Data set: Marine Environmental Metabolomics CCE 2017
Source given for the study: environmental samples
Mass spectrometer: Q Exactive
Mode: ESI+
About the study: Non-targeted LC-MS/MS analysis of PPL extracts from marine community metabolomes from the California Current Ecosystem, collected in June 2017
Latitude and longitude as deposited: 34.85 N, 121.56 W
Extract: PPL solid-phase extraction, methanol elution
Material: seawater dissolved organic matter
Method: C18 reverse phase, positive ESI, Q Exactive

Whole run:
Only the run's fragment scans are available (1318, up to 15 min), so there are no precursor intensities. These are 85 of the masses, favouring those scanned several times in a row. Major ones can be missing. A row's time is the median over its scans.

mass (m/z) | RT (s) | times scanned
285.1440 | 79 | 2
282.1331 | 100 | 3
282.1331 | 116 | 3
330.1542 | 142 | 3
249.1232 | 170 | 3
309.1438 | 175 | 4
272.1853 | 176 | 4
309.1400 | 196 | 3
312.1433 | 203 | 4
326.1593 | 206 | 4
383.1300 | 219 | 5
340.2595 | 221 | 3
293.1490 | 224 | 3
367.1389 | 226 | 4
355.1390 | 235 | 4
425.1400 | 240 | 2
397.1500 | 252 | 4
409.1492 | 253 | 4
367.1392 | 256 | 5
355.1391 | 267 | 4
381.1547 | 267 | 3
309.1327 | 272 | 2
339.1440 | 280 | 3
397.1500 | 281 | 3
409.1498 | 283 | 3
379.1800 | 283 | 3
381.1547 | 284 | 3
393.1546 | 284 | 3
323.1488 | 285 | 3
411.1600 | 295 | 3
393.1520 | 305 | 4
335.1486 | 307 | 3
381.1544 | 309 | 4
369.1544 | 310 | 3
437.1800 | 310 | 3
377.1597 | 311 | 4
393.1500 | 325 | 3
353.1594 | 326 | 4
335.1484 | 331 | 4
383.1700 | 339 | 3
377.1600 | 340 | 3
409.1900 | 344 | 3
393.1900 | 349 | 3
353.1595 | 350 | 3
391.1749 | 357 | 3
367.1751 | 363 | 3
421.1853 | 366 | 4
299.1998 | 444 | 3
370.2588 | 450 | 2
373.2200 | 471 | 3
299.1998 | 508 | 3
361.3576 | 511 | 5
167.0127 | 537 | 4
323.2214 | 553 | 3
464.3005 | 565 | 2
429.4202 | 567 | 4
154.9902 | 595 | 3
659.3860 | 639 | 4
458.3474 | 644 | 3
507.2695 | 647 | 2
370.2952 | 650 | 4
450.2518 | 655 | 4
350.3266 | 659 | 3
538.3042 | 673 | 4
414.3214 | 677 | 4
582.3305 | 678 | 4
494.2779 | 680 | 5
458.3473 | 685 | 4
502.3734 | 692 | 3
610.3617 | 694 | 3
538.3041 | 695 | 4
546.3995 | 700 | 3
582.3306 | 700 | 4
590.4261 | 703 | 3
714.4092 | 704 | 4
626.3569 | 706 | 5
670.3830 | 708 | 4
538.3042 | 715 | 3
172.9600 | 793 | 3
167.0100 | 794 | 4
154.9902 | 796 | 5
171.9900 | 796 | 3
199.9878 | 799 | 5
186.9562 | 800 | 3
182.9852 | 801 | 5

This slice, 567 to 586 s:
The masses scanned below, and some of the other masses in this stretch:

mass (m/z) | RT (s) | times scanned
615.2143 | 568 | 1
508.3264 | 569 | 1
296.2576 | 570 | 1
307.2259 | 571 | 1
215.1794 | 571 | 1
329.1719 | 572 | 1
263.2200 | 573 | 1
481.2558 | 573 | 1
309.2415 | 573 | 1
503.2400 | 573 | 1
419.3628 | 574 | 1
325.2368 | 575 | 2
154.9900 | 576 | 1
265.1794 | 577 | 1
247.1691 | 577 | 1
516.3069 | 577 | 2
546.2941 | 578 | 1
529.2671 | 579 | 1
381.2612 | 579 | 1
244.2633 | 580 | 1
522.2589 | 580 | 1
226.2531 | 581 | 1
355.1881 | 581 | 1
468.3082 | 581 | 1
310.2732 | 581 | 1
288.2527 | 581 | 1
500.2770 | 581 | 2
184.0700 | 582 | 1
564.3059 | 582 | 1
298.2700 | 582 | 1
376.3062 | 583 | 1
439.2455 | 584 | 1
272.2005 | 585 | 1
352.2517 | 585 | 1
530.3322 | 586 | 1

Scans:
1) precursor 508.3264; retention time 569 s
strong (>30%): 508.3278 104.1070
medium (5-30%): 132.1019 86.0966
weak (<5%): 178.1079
Likely CCC=CCC=CCC=CCC=CCC=CCC(=O)OCC(O)COC(OCC[N+](C)(C)C)C(=O)[O-] or a close isomer (C28H45NO7, [M+H]+). Confidence 0.71.
Peak assignments:
  m/z 508.3278 precursor
  m/z 178.1079 C7H16NO4+
  m/z 132.1019 C6H14NO2+
  m/z 104.1070 C5H14NO+
  m/z 86.0966 C5H12N+

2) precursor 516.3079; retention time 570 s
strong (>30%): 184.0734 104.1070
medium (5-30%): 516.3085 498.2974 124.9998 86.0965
lysophosphatidylcholine; LPC 18:4; C26H46NO7P; [M+H]+.
Peak assignments:
  m/z 516.3085 precursor
  m/z 498.2974 C26H45NO6P+ (H2O lost)
  m/z 184.0734 C5H15NO4P+
  m/z 124.9998 C2H6O4P+
  m/z 104.1070 C5H14NO+
  m/z 86.0965 C5H12N+

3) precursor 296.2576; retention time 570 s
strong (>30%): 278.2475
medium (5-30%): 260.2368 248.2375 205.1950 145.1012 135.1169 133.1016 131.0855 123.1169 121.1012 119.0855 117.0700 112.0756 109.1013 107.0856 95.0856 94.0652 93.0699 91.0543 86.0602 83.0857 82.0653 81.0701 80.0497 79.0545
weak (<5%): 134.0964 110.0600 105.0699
Tentatively the lipid SPB 18:3;O2 (C18H33NO2, [M+H]+). Confidence 0.63.
Peak assignments:
  m/z 278.2475 C18H32NO+ (H2O lost)
  m/z 260.2368 C18H30N+ (2 H2O lost)
  m/z 248.2375 C17H30N+ (CH4O2 lost)
  m/z 205.1950 C15H25+ (C3H9NO2 lost)
  m/z 145.1012 C11H13+
  m/z 135.1169 C10H15+ (C8H19NO2 lost)
  m/z 134.0964 C9H12N+
  m/z 133.1016 C10H13+
  m/z 131.0855 C10H11+
  m/z 123.1169 C9H15+ (C9H19NO2 lost)
  m/z 121.1012 C9H13+ (C9H21NO2 lost)
  m/z 119.0855 C9H11+
  m/z 117.0700 C9H9+
  m/z 112.0756 C6H10NO+ (C12H24O lost)
  m/z 110.0600 C6H8NO+ (C12H26O lost)
  m/z 109.1013 C8H13+ (C10H21NO2 lost)
  m/z 107.0856 C8H11+ (C10H23NO2 lost)
  m/z 105.0699 C8H9+
  m/z 95.0856 C7H11+
  m/z 94.0652 C6H8N+
  m/z 93.0699 C7H9+
  m/z 91.0543 C7H7+
  m/z 86.0602 C4H8NO+
  m/z 83.0857 C6H11+
  m/z 82.0653 C5H8N+
  m/z 81.0701 C6H9+
  m/z 80.0497 C5H6N+
  m/z 79.0545 C6H7+

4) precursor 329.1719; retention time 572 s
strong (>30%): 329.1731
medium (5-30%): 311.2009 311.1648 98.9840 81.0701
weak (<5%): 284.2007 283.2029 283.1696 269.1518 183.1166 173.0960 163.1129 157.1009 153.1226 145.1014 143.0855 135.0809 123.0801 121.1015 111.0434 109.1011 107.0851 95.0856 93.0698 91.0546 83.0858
Ion formula probably C18H26NaO4+. Confidence 0.82.
Peak assignments:
  m/z 329.1731 precursor
  m/z 269.1518 C16H22NaO2+ (C2H4O2 lost)
  m/z 183.1166 C14H15+
  m/z 173.0960 C12H13O+ (C6H13NaO3 lost)
  m/z 157.1009 C12H13+ (C6H13NaO4 lost)
  m/z 145.1014 C11H13+ (C7H13NaO4 lost)
  m/z 143.0855 C11H11+ (C7H15NaO4 lost)
  m/z 135.0809 C9H11O+ (C9H15NaO3 lost)
  m/z 123.0801 C8H11O+
  m/z 121.1015 C9H13+
  m/z 111.0434 C6H7O2+
  m/z 109.1011 C8H13+
  m/z 107.0851 C8H11+
  m/z 95.0856 C7H11+
  m/z 93.0698 C7H9+
  m/z 91.0546 C7H7+
  m/z 83.0858 C6H11+
  m/z 81.0701 C6H9+

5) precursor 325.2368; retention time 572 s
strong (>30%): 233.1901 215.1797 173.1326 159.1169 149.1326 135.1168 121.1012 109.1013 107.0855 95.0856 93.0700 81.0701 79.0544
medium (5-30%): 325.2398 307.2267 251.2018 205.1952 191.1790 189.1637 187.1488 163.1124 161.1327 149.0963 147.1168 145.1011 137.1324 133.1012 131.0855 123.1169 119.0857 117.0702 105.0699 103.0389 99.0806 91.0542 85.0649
Likely the lipid MG 16:3 (C19H32O4, [M+H]+). Confidence 0.88.
Peak assignments:
  m/z 325.2398 precursor
  m/z 307.2267 C19H31O3+ (H2O lost)
  m/z 251.2018 C16H27O2+ (C3H6O2 lost)
  m/z 233.1901 C16H25O+ (C3H8O3 lost)
  m/z 215.1797 C16H23+
  m/z 205.1952 C15H25+ (C4H8O4 lost)
  m/z 191.1790 C14H23+ (C5H10O4 lost)
  m/z 189.1637 C14H21+ (C5H12O4 lost)
  m/z 173.1326 C13H17+
  m/z 163.1124 C11H15O+ (C8H18O3 lost)
  m/z 161.1327 C12H17+ (C7H16O4 lost)
  m/z 159.1169 C12H15+
  m/z 149.1326 C11H17+ (C8H16O4 lost)
  m/z 149.0963 C10H13O+ (C9H20O3 lost)
  m/z 147.1168 C11H15+ (C8H18O4 lost)
  m/z 145.1011 C11H13+
  m/z 137.1324 C10H17+ (C9H16O4 lost)
  m/z 135.1168 C10H15+ (C9H18O4 lost)
  m/z 133.1012 C10H13+ (C9H20O4 lost)
  m/z 131.0855 C10H11+
  m/z 123.1169 C9H15+
  m/z 121.1012 C9H13+
  m/z 119.0857 C9H11+
  m/z 117.0702 C9H9+
  m/z 109.1013 C8H13+
  m/z 107.0855 C8H11+
  m/z 105.0699 C8H9+
  m/z 103.0389 C4H7O3+
  m/z 99.0806 C6H11O+
  m/z 95.0856 C7H11+
  m/z 93.0700 C7H9+
  m/z 91.0542 C7H7+
  m/z 85.0649 C5H9O+
  m/z 81.0701 C6H9+
  m/z 79.0544 C6H7+

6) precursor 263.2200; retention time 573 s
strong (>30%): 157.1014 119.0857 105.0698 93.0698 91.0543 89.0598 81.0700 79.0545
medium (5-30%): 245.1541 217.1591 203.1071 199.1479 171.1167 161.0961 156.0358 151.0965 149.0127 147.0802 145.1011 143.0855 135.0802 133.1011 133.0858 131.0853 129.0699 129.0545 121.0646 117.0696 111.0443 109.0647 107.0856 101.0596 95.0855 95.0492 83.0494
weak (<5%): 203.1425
By mass alone: 133.0858 C6H13O3+, 89.0598 C4H9O2+. Possible markers: 133.0858 (polyethylene glycol unit), 89.0598 (polyethylene glycol unit). No formula scored well. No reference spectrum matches.

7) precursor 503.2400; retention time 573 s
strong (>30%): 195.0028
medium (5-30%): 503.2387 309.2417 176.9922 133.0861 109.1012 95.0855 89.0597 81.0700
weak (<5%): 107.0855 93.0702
Likely the lipid LPG 16:2 (C22H41O9P, [M+Na]+). Confidence 0.74.
Peak assignments:
  m/z 503.2387 precursor
  m/z 309.2417 C19H33O3+ (C3H8NaO6P lost)
  m/z 195.0028 C3H9NaO6P+
  m/z 176.9922 C3H7NaO5P+
  m/z 133.0861 C6H13O3+
  m/z 109.1012 C8H13+
  m/z 107.0855 C8H11+
  m/z 95.0855 C7H11+
  m/z 93.0702 C7H9+
  m/z 89.0597 C4H9O2+
  m/z 81.0700 C6H9+

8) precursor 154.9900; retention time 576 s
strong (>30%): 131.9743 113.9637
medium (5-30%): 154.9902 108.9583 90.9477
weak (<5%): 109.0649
Likely iron adduct ion: FeC4H7N2O+. Confidence 0.92.

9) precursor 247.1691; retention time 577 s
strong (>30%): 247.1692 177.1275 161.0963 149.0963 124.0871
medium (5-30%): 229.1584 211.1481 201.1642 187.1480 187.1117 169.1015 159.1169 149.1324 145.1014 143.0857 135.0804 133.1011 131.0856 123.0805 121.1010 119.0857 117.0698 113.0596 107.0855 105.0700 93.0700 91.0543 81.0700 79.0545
Composition C16H23O2+; not identified further. Confidence 1.00.
Peak assignments:
  m/z 247.1692 precursor
  m/z 229.1584 C16H21O+ (H2O lost)
  m/z 211.1481 C16H19+ (2 H2O lost)
  m/z 201.1642 C15H21+ (CH2O2 lost)
  m/z 187.1480 C14H19+ (C2H4O2 lost)
  m/z 187.1117 C13H15O+ (C3H8O lost)
  m/z 177.1275 C12H17O+ (C4H6O lost)
  m/z 169.1015 C13H13+
  m/z 161.0963 C11H13O+ (C5H10O lost)
  m/z 159.1169 C12H15+ (C4H8O2 lost)
  m/z 149.1324 C11H17+ (C5H6O2 lost)
  m/z 149.0963 C10H13O+ (C6H10O lost)
  m/z 145.1014 C11H13+ (C5H10O2 lost)
  m/z 143.0857 C11H11+ (C5H12O2 lost)
  m/z 135.0804 C9H11O+ (C7H12O lost)
  m/z 133.1011 C10H13+ (C6H10O2 lost)
  m/z 131.0856 C10H11+ (C6H12O2 lost)
  m/z 123.0805 C8H11O+ (C8H12O lost)
  m/z 121.1010 C9H13+ (C7H10O2 lost)
  m/z 119.0857 C9H11+ (C7H12O2 lost)
  m/z 117.0698 C9H9+ (C7H14O2 lost)
  m/z 113.0596 C6H9O2+ (C10H14 lost)
  m/z 107.0855 C8H11+ (C8H12O2 lost)
  m/z 105.0700 C8H9+ (C8H14O2 lost)
  m/z 93.0700 C7H9+ (C9H14O2 lost)
  m/z 91.0543 C7H7+ (C9H16O2 lost)
  m/z 81.0700 C6H9+ (C10H14O2 lost)
  m/z 79.0545 C6H7+ (C10H16O2 lost)

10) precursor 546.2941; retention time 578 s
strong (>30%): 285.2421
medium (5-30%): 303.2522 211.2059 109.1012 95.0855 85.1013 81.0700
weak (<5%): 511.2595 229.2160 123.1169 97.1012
Tentatively the lipid SQMG 14:0 (C23H44O11S, [M+NH4]+). Confidence 0.67.
Peak assignments:
  m/z 511.2595 C23H43O10S+ (H2O + NH3 lost)
  m/z 303.2522 C17H35O4+
  m/z 285.2421 C17H33O3+
  m/z 229.2160 C14H29O2+
  m/z 211.2059 C14H27O+
  m/z 123.1169 C9H15+
  m/z 109.1012 C8H13+
  m/z 97.1012 C7H13+
  m/z 95.0855 C7H11+
  m/z 85.1013 C6H13+
  m/z 81.0700 C6H9+

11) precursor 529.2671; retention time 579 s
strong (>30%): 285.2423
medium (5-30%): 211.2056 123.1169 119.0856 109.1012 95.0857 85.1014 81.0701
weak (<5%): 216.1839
Elutes with scan 10, and the two masses fit one molecule, C23H44O11S, as [M+NH4]+ there and [M+H]+ here. Likely the lipid SQMG 14:0 (C23H44O11S, [M+H]+). Confidence 0.80.
Peak assignments:
  m/z 285.2423 C17H33O3+
  m/z 211.2056 C14H27O+
  m/z 123.1169 C9H15+
  m/z 119.0856 C9H11+
  m/z 109.1012 C8H13+
  m/z 95.0857 C7H11+
  m/z 85.1014 C6H13+
  m/z 81.0701 C6H9+

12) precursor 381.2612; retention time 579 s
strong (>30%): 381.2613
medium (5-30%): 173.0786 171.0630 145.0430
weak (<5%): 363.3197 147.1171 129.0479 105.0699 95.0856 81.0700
Ion C20H38NaO5+, likely [M+Na]+ of C20H38O5; structure open. This ion alone may not settle the call. Confidence 0.80.
Peak assignments:
  m/z 381.2613 precursor
  m/z 173.0786 C6H14NaO4+
  m/z 171.0630 C6H12NaO4+
  m/z 147.1171 C11H15+
  m/z 105.0699 C8H9+
  m/z 95.0856 C7H11+
  m/z 81.0700 C6H9+

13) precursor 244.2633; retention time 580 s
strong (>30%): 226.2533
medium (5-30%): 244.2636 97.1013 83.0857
Tentatively the lipid SPB 15:0;O (C15H33NO, [M+H]+). Confidence 0.59.
Peak assignments:
  m/z 244.2636 precursor
  m/z 226.2533 C15H32N+ (H2O lost)
  m/z 97.1013 C7H13+
  m/z 83.0857 C6H11+

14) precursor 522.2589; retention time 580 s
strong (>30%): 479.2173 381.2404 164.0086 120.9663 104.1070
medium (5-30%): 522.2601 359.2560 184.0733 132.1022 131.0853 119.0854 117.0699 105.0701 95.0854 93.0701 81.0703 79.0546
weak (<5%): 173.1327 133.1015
Composition C25H42NNaO7P+; not identified further. Confidence 0.98. Class: Glycerophospholipids.
Peak assignments:
  m/z 522.2601 precursor
  m/z 479.2173 C23H37NaO7P+ (C2H5N lost)
  m/z 359.2560 C21H36NaO3+ (C4H6NO4P lost)
  m/z 173.1327 C13H17+
  m/z 164.0086 C2H8NNaO4P+
  m/z 133.1015 C10H13+
  m/z 132.1022 C6H14NO2+
  m/z 131.0853 C10H11+
  m/z 119.0854 C9H11+
  m/z 117.0699 C9H9+
  m/z 105.0701 C8H9+
  m/z 104.1070 C5H14NO+
  m/z 95.0854 C7H11+
  m/z 93.0701 C7H9+
  m/z 81.0703 C6H9+
  m/z 79.0546 C6H7+

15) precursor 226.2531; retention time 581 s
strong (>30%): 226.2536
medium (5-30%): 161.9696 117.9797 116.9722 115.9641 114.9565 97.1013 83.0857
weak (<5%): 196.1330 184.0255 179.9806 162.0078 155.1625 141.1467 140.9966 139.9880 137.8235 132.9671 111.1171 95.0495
Composition C15H32N+; not identified further. This ion alone may not settle the call.

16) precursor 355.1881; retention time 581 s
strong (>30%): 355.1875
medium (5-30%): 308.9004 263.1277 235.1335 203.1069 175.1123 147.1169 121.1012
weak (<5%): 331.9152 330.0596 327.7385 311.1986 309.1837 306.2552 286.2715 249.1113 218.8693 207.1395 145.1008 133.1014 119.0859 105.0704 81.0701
Ion C20H28NaO4+, likely [M+Na]+ of C20H28O4; structure open. Confidence 0.87.
Possible structures for C20H28O4 [M+Na]+ (probability):
  Carnosic acid, CC(C)c1cc2c(c(O)c1O)C1(C(=O)O)CCCC(C)(C)C1CC2: 43%
  none of these: 57%
Peak assignments:
  m/z 355.1875 precursor
  m/z 311.1986 C19H28NaO2+ (CO2 lost)
  m/z 309.1837 C19H26NaO2+ (CH2O2 lost)
  m/z 263.1277 C15H19O4+ (C5H9Na lost)
  m/z 249.1113 C14H17O4+ (C6H11Na lost)
  m/z 235.1335 C14H19O3+ (C6H9NaO lost)
  m/z 203.1069 C13H15O2+ (C7H13NaO2 lost)
  m/z 175.1123 C12H15O+ (C8H13NaO3 lost)
  m/z 147.1169 C11H15+
  m/z 145.1008 C11H13+
  m/z 133.1014 C10H13+
  m/z 121.1012 C9H13+
  m/z 119.0859 C9H11+
  m/z 105.0704 C8H9+
  m/z 81.0701 C6H9+

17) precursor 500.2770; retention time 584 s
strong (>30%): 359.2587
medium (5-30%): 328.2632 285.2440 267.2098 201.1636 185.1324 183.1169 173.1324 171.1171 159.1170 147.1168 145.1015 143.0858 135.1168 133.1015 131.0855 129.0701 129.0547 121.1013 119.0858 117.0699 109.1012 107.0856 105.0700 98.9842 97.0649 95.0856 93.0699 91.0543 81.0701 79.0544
Fragments are those of a lysophosphatidylethanolamine. Mass fits LPE 20:5, C25H42NO7P, as [M+H]+.
Peak assignments:
  m/z 359.2587 C23H35O3+ (C2H8NO4P lost)
  m/z 328.2632 C22H34NO+ (C3H9O6P lost)
  m/z 267.2098 C20H27+
  m/z 201.1636 C15H21+
  m/z 185.1324 C14H17+
  m/z 183.1169 C14H15+
  m/z 173.1324 C13H17+
  m/z 171.1171 C13H15+
  m/z 159.1170 C12H15+
  m/z 147.1168 C11H15+
  m/z 145.1015 C11H13+
  m/z 143.0858 C11H11+
  m/z 135.1168 C10H15+
  m/z 133.1015 C10H13+
  m/z 131.0855 C10H11+
  m/z 129.0701 C10H9+
  m/z 129.0547 C6H9O3+
  m/z 121.1013 C9H13+
  m/z 119.0858 C9H11+
  m/z 117.0699 C9H9+
  m/z 109.1012 C8H13+
  m/z 107.0856 C8H11+
  m/z 105.0700 C8H9+
  m/z 98.9842 H4O4P+
  m/z 97.0649 C6H9O+
  m/z 95.0856 C7H11+
  m/z 93.0699 C7H9+
  m/z 91.0543 C7H7+
  m/z 81.0701 C6H9+
  m/z 79.0544 C6H7+

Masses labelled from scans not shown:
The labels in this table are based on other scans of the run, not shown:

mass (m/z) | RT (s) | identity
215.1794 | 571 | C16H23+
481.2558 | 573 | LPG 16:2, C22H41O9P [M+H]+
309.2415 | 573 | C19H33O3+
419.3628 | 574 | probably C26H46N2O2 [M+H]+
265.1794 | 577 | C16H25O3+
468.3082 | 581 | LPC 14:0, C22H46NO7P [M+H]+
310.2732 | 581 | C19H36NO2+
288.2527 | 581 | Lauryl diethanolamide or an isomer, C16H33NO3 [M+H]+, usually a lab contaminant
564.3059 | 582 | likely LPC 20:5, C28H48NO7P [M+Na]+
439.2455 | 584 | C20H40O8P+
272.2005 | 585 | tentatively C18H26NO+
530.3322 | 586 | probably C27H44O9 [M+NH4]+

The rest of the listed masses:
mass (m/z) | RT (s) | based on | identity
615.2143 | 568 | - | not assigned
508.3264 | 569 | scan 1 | likely CCC=CCC=CCC=CCC=CCC=CCC(=O)OCC(O)COC(OCC[N+](C)(C)C)C(=O)[O-] or an isomer, C28H45NO7 [M+H]+
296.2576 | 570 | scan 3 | tentatively SPB 18:3;O2, C18H33NO2 [M+H]+
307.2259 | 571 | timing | probably [M+H-H2O]+ of the molecule that gives 325.2368 (likely MG 16:3)
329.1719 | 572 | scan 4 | tentatively C18H26NaO4+
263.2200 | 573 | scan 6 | not assigned
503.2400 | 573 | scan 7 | likely LPG 16:2, C22H41O9P [M+Na]+
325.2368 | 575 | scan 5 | likely MG 16:3, C19H32O4 [M+H]+
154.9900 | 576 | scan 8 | probably an iron adduct ion
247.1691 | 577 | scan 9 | C16H23O2+
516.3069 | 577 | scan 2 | LPC 18:4, C26H46NO7P [M+H]+
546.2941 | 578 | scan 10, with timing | probably [M+NH4]+ of the molecule that gives 529.2671 (likely SQMG 14:0)
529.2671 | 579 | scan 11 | likely SQMG 14:0, C23H44O11S [M+H]+
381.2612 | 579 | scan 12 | probably C20H38O5 [M+Na]+
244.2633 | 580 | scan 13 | tentatively SPB 15:0;O, C15H33NO [M+H]+
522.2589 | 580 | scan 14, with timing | probably [M+Na]+ of the molecule that gives 500.2770 (LPE 20:5)
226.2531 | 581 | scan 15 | probably C15H32N+
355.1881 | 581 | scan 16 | probably C20H28O4 [M+Na]+
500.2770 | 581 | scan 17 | LPE 20:5, C25H42NO7P [M+H]+
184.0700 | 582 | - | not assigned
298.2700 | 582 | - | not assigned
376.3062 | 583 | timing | probably [M+NH4]+ of the molecule that gives 381.2612 (C20H38O5)
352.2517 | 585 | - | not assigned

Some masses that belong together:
- At 575 s, 2 masses probably come from one molecule, likely MG 16:3 (C19H32O4): 325.2368 [M+H]+ and 307.2259 [M+H-H2O]+.
- At 579 s, 2 masses probably come from one molecule, likely SQMG 14:0 (C23H44O11S): 529.2671 [M+H]+ and 546.2941 [M+NH4]+.
- At 579 s, 2 masses probably come from one molecule, C20H38O5: 381.2612 [M+Na]+ and 376.3062 [M+NH4]+.
- At 581 s, 2 masses probably come from one molecule, LPE 20:5 (C25H42NO7P): 500.2770 [M+H]+ and 522.2589 [M+Na]+.